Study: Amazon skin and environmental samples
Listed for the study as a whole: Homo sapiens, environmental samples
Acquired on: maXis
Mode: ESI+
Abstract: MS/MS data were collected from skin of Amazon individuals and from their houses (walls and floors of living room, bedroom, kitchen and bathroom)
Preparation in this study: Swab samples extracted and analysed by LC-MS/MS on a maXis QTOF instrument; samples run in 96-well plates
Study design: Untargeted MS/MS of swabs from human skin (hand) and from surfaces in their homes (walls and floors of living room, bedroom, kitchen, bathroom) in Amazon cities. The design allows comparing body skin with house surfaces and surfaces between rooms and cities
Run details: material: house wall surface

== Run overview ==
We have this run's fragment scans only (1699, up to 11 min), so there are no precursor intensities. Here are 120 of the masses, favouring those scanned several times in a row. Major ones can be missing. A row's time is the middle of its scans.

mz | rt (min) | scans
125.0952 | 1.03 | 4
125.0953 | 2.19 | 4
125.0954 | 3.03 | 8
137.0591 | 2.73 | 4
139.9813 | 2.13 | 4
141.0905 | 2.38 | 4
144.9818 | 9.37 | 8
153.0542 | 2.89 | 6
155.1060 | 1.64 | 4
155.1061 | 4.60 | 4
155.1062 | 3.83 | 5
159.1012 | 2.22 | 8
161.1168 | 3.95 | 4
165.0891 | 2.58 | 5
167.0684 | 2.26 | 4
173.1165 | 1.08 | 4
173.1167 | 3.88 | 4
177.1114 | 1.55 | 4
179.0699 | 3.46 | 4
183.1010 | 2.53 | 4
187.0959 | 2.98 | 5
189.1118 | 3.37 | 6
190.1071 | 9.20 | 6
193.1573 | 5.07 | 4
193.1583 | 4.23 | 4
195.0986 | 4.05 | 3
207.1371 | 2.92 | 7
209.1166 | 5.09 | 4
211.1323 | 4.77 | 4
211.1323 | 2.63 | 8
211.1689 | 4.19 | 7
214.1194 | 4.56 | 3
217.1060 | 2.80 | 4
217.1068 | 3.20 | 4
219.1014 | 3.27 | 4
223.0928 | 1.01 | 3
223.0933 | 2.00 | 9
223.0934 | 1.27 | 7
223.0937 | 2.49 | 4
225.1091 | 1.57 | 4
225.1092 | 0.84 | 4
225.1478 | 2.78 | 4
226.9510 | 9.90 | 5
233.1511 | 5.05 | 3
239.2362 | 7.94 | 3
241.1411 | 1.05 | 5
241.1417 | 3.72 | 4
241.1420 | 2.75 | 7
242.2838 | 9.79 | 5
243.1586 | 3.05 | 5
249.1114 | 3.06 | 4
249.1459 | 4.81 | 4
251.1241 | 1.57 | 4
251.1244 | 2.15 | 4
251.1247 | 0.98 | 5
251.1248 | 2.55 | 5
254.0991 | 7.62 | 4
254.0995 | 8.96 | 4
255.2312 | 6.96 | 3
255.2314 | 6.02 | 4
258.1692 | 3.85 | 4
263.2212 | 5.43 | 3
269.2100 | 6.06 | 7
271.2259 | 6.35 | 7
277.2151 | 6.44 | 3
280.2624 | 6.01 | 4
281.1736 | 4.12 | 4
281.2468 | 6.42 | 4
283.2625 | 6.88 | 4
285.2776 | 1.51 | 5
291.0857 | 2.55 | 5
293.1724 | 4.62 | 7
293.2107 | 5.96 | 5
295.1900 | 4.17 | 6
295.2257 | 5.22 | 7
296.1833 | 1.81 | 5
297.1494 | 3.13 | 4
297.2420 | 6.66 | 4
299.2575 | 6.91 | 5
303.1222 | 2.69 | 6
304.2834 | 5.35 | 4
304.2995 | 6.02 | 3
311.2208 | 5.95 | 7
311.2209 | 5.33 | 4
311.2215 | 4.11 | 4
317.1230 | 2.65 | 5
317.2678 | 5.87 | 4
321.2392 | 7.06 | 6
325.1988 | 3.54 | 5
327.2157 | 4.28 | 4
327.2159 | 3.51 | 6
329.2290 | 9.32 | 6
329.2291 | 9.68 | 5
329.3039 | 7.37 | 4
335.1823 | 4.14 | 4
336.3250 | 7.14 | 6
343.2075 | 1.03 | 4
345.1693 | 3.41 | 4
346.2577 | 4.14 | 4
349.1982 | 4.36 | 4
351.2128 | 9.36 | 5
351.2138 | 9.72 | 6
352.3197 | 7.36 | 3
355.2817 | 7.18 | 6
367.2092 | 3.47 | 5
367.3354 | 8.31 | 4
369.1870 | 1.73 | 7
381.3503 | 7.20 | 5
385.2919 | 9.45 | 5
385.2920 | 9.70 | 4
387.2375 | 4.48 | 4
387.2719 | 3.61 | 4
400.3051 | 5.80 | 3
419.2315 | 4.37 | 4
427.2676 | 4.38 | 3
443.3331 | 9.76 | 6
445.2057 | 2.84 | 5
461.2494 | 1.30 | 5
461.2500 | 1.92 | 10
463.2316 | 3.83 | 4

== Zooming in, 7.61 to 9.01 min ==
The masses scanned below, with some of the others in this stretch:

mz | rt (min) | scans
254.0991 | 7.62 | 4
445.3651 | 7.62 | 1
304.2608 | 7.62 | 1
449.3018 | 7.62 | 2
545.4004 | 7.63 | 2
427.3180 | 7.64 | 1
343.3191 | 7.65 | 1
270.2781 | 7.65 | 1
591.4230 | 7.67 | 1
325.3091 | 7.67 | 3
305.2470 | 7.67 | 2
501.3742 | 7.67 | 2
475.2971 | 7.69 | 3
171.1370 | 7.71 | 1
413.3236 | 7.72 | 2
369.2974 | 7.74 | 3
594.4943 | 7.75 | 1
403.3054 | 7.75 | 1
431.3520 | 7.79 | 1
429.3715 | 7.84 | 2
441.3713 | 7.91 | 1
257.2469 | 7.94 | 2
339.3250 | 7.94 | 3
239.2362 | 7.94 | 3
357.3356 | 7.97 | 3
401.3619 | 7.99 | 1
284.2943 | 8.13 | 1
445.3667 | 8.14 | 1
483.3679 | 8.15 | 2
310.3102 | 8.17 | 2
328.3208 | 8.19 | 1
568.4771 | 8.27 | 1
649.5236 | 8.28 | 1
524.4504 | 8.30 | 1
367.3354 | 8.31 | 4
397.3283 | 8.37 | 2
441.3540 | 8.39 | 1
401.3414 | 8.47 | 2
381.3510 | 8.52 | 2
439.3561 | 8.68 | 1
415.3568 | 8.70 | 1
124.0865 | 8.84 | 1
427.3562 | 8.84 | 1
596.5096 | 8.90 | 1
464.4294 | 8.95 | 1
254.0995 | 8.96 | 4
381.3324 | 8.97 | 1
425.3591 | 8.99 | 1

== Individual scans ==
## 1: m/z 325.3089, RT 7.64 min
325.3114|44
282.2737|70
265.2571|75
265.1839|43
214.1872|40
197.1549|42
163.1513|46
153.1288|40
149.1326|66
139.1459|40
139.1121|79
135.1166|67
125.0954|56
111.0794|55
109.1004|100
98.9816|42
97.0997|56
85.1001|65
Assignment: Tentatively the lipid FA 18:1 ester of propanol (C21H40O2, [M+H]+).

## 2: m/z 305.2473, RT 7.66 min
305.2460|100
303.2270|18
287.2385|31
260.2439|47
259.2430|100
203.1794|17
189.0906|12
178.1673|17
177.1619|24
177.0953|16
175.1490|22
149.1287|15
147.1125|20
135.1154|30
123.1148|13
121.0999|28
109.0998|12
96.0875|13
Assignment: Ion formula C20H33O2+; adduct and structure open.

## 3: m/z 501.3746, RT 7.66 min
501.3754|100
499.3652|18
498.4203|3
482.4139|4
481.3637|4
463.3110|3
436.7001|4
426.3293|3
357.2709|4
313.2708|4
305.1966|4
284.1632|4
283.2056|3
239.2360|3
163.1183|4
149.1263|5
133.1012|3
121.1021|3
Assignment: Best ion formula, uncertain: C26H54NaO7+. Another ion of the same compound would help confirm this.

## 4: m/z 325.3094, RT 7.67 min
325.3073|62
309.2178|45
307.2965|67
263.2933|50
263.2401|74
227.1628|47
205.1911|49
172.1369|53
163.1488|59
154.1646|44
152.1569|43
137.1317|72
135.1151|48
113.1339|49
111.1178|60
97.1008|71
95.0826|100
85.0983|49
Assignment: Best ion formula, uncertain: C21H41O2+. Much of the strong signal is not assigned to this ion.

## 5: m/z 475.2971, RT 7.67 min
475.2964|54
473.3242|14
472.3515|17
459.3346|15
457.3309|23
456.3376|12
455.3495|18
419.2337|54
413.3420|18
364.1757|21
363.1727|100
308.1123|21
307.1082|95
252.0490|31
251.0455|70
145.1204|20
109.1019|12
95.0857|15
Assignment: Best ion formula, uncertain: C28H44O4P+. Estimated probability 0.59.
Peak assignments:
475.2964 C28H44O4P+ precursor
419.2337 C24H36O4P+ (loss of C4H8)
363.1727 C20H28O4P+ (loss of C8H16)
307.1082 C16H20O4P+ (loss of C12H24)
251.0455 C12H12O4P+
109.1019 C8H13+
95.0857 C7H11+
Structure candidates for C28H43O4P [M+H]+, most likely first:
0.18 CC(C)(C)CC(C)(C)c1ccc(OP(=O)(O)Oc2ccc(C(C)(C)CC(C)(C)C)cc2)cc1
0.05 bis(2,4-ditert-butylphenyl) hydrogen phosphate, CC(C)(C)c1ccc(OP(=O)(O)Oc2ccc(C(C)(C)C)cc2C(C)(C)C)c(C(C)(C)C)c1
0.04 bis(4-octylphenyl) hydrogen phosphate, CCCCCCCCc1ccc(OP(=O)(O)Oc2ccc(CCCCCCCC)cc2)cc1
0.73 other

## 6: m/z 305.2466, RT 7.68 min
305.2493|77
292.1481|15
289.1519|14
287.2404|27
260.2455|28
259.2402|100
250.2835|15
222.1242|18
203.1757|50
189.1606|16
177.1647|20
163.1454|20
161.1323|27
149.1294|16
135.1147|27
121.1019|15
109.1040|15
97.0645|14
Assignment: Best ion formula, uncertain: C20H33O2+. Much of the strong signal is not assigned to this ion.

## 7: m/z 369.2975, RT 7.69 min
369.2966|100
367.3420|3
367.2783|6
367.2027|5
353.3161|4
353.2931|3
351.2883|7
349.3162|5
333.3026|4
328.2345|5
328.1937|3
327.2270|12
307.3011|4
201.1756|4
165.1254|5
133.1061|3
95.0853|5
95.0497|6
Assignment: Ion formula C20H42NaO4+; adduct and structure open. Another ion of the same compound would help confirm this.

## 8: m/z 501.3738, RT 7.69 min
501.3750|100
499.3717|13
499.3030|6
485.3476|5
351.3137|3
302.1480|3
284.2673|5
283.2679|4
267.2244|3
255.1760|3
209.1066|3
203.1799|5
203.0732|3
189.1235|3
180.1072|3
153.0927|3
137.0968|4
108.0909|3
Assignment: By mass alone: 137.0968 C9H13O+.

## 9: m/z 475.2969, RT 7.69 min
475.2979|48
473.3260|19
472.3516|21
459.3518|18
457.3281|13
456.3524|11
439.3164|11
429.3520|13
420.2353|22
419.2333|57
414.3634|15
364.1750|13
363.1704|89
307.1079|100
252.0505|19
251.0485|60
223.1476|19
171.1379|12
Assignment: Best ion formula, uncertain: C28H44O4P+.

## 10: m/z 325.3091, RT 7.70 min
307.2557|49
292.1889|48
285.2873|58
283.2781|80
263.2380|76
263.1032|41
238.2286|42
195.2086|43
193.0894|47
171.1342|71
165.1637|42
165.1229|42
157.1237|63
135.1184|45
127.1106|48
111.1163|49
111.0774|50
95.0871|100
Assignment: Best ion formula, uncertain: C21H41O2+. A better scan would help confirm this. Much of the strong signal is not assigned to this ion.

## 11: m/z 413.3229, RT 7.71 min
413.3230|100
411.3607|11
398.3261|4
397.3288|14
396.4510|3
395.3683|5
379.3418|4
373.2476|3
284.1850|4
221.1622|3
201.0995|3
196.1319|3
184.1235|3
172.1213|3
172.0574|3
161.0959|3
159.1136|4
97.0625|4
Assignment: Best ion formula, uncertain: C22H46NaO5+. Another ion of the same compound would help confirm this.

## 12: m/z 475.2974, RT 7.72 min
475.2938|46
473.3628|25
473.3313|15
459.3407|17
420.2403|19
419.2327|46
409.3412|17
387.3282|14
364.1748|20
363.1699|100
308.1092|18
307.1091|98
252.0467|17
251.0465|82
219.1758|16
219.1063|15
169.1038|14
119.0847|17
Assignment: Best ion formula, uncertain: C28H44O4P+. Estimated probability 0.67. Class: Organic phosphoric acids and derivatives.
Peak assignments:
475.2938 C28H44O4P+ precursor
420.2403 C24H37O4P+•
419.2327 C24H36O4P+ (loss of C4H8)
363.1699 C20H28O4P+ (loss of C8H16)
307.1091 C16H20O4P+ (loss of C12H24)
251.0465 C12H12O4P+
119.0847 C9H11+
Structure candidates for C28H43O4P [M+H]+, most likely first:
0.20 CC(C)(C)CC(C)(C)c1ccc(OP(=O)(O)Oc2ccc(C(C)(C)CC(C)(C)C)cc2)cc1
0.06 bis(2,4-ditert-butylphenyl) hydrogen phosphate, CC(C)(C)c1ccc(OP(=O)(O)Oc2ccc(C(C)(C)C)cc2C(C)(C)C)c(C(C)(C)C)c1
0.05 bis(4-octylphenyl) hydrogen phosphate, CCCCCCCCc1ccc(OP(=O)(O)Oc2ccc(CCCCCCCC)cc2)cc1
0.69 other

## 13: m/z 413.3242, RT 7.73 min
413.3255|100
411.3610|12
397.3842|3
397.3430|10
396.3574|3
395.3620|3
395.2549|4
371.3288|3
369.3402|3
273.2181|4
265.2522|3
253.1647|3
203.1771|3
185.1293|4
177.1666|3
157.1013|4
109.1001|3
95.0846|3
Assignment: Ion formula C22H46NaO5+; adduct and structure open. Another ion of the same compound would help confirm this.

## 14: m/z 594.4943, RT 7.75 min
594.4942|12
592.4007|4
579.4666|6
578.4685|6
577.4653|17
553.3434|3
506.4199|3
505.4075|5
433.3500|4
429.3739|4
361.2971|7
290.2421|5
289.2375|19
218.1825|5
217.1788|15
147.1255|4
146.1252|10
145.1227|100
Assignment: Likely formula C32H64O8 ([M+NH4]+, ion C32H68NO8+). Estimated probability 0.87. Class: Organooxygen compounds.
Peak assignments:
594.4942 C32H68NO8+ precursor
577.4653 C32H65O8+ (loss of NH3)
505.4075 C28H57O7+ (loss of C4H11NO)
361.2971 C20H41O5+
289.2375 C16H33O4+
217.1788 C12H25O3+
145.1227 C8H17O2+
Structure candidates for C32H64O8 [M+NH4]+, most likely first:
0.38 1,6,11,16,21,26,31,36-octaoxacyclotetracontane, C1CCOCCCCOCCCCOCCCCOCCCCOCCCCOCCCCOCCCCOC1
0.62 other

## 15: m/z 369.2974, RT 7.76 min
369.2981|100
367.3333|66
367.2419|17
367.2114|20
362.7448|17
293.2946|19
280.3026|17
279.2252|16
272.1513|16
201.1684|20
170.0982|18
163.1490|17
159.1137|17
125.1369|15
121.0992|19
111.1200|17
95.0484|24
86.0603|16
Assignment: Best ion formula, uncertain: C20H42NaO4+. Another ion of the same compound would help confirm this. Much of the strong signal is not assigned to this ion.

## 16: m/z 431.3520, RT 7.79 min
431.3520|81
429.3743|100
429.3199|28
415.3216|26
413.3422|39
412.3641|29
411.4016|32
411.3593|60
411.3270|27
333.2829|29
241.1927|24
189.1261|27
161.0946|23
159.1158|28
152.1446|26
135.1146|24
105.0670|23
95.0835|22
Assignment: Best ion formula, uncertain: C28H47O3+. Much of the strong signal is not assigned to this ion.

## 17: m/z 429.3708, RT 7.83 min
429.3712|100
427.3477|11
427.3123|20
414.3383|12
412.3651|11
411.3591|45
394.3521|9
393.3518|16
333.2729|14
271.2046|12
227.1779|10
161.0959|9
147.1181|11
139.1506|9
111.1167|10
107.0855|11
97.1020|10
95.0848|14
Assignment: Best ion formula, uncertain: C29H49O2+. A better scan would help confirm this.

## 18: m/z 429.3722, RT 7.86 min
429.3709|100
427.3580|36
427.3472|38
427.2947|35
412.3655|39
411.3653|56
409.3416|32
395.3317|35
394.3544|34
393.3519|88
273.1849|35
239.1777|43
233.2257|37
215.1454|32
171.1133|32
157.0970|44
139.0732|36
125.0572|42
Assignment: Ion formula C29H49O2+; adduct and structure open. Much of the strong signal is not assigned to this ion.

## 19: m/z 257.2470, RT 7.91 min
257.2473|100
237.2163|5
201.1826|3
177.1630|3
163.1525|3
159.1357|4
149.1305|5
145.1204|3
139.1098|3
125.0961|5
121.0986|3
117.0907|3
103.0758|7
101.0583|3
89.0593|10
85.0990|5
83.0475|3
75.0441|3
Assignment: Ion formula C16H33O2+; adduct and structure open.

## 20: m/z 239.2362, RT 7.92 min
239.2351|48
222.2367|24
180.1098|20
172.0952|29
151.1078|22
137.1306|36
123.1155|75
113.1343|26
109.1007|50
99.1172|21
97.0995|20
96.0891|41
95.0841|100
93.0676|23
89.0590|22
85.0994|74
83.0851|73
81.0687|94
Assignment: Ion formula C16H31O+; adduct and structure open. A better scan would help confirm this.

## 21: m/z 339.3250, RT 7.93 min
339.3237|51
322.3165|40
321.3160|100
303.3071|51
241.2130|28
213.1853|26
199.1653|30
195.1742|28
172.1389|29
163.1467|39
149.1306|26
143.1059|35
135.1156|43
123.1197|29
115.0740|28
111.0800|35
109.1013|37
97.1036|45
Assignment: Ion formula C22H43O2+; adduct and structure open.

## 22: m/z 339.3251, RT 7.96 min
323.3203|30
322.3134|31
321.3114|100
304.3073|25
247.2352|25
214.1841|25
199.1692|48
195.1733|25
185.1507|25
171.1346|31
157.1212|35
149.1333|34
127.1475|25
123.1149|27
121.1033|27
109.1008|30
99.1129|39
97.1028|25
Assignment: Ion formula C22H43O2+; adduct and structure open. Much of the strong signal is not assigned to this ion.

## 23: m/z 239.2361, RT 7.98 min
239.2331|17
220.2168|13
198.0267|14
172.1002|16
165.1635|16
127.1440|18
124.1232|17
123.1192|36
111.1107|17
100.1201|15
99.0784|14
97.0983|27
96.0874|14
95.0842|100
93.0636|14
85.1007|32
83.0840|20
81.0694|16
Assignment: Ion formula C16H31O+; adduct and structure open. A better scan would help confirm this. Much of the strong signal is not assigned to this ion.

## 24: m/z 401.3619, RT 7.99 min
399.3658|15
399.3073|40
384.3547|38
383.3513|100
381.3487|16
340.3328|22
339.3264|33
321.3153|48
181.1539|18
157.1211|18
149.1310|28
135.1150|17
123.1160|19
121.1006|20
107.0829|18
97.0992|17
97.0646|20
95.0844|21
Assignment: Best ion formula, uncertain: C24H49O4+.

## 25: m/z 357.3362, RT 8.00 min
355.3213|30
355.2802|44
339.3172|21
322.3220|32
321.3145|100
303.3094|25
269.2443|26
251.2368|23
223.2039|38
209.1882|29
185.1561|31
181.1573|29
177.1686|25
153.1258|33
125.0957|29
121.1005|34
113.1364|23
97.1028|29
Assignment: Best ion formula, uncertain: C22H45O3+.

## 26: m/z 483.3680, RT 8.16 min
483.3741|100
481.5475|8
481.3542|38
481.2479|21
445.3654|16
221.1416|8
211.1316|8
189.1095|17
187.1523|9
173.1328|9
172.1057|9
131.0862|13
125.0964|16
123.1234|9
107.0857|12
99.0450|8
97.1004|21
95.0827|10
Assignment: By mass alone: 173.1328 C13H17+, 131.0862 C10H11+, 107.0857 C8H11+, 99.0450 C5H7O2+, 97.1004 C7H13+.

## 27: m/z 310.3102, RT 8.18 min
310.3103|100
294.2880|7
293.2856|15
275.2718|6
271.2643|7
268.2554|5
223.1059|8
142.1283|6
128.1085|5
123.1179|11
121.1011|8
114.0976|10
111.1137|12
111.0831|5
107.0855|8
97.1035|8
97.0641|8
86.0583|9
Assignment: Ion formula C20H40NO+; adduct and structure open.

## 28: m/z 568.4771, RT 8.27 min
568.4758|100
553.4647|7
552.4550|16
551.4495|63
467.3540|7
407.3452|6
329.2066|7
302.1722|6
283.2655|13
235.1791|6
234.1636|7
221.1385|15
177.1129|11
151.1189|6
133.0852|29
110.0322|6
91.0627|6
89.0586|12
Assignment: [M+NH4]+ of C30H62O8; a weak lead is CCCCCCCCCCCCCCCCOCCOCCOCCOCCOCCOCCOCCO or something close to it. Estimated probability 0.58. Class: Organooxygen compounds. A better scan would help confirm this.
Peak assignments:
568.4758 C30H66NO8+ precursor
551.4495 C30H63O8+ (loss of NH3)

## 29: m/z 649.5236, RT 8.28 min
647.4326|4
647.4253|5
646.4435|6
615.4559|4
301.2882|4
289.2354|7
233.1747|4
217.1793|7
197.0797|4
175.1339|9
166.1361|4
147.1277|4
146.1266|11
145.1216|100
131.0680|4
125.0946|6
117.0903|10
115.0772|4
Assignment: Best ion formula, uncertain: C36H73O9+. A better scan would help confirm this. Estimated probability 0.81.
Peak assignments:
233.1747 C12H25O4+
217.1793 C12H25O3+
175.1339 C9H19O3+
145.1216 C8H17O2+
117.0903 C6H13O2+

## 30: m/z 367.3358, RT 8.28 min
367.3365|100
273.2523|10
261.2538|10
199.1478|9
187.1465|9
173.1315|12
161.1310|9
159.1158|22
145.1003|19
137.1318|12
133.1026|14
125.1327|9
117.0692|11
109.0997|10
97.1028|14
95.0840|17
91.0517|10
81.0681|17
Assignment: Ion formula C27H43+; adduct and structure open. A better scan would help confirm this.

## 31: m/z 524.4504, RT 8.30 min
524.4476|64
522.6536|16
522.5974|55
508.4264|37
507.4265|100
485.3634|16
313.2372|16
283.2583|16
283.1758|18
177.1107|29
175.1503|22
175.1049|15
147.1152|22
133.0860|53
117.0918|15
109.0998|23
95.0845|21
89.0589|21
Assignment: By mass alone: 117.0918 C6H13O2+, 89.0589 C4H9O2+. Possible markers: 89.0589 (polyethylene glycol unit).

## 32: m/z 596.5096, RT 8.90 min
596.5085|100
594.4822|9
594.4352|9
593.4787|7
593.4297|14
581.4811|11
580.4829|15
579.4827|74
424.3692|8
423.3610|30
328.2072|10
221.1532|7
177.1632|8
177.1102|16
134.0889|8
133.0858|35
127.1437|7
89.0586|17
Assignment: Best ion formula, uncertain: C32H70NO8+.

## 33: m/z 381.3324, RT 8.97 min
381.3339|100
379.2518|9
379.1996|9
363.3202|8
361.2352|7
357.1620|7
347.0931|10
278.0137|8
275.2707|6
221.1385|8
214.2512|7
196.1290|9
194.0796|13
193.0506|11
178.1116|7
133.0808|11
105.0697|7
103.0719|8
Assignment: Losses from the precursor: H2O to 363.3202. By mass alone: 105.0697 C8H9+.

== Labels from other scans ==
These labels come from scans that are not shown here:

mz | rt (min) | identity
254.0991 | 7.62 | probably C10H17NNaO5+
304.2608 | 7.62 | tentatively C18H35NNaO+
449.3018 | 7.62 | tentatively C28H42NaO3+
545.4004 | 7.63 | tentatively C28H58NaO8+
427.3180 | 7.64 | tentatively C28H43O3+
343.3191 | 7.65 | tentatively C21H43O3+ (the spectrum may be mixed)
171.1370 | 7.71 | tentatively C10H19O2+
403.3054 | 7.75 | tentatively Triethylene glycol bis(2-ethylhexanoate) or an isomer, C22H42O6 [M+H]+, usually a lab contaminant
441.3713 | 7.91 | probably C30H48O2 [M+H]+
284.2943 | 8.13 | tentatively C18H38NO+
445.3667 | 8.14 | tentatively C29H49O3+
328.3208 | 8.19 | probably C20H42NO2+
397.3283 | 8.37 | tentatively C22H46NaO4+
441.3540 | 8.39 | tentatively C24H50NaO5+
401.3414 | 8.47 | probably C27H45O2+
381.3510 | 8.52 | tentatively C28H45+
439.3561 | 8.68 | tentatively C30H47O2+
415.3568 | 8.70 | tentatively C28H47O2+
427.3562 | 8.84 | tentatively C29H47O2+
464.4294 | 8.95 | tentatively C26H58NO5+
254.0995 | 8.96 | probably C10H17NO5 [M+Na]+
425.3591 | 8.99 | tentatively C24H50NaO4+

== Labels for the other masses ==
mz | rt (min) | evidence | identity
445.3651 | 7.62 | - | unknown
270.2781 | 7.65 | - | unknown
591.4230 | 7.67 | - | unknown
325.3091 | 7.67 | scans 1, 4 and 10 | tentatively FA 18:1 ester of propanol, C21H40O2 [M+H]+
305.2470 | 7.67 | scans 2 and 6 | probably C20H33O2+
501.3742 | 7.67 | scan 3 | tentatively C26H54NaO7+
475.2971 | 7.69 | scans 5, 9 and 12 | tentatively C28H44O4P+
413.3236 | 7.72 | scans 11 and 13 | tentatively C22H46NaO5+
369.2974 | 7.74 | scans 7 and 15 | probably C20H42NaO4+
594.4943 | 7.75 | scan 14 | probably C32H64O8 [M+NH4]+
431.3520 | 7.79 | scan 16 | tentatively C28H47O3+ (the spectrum may be mixed)
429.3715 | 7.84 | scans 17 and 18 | tentatively C29H49O2+
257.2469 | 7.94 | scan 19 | probably C16H33O2+
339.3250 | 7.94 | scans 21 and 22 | probably C22H43O2+
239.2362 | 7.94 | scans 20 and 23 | probably C16H31O+
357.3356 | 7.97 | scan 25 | tentatively C22H45O3+
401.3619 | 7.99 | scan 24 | tentatively C24H49O4+
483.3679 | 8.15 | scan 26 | unknown
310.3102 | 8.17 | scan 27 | probably C20H40NO+
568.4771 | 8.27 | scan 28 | tentatively CCCCCCCCCCCCCCCCOCCOCCOCCOCCOCCOCCOCCO or an isomer, C30H62O8 [M+NH4]+, usually a lab contaminant
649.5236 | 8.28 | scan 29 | tentatively C36H73O9+
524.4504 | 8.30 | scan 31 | unknown
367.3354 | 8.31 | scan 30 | probably C27H43+
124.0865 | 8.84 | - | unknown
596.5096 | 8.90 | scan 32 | tentatively C32H70NO8+
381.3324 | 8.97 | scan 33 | unknown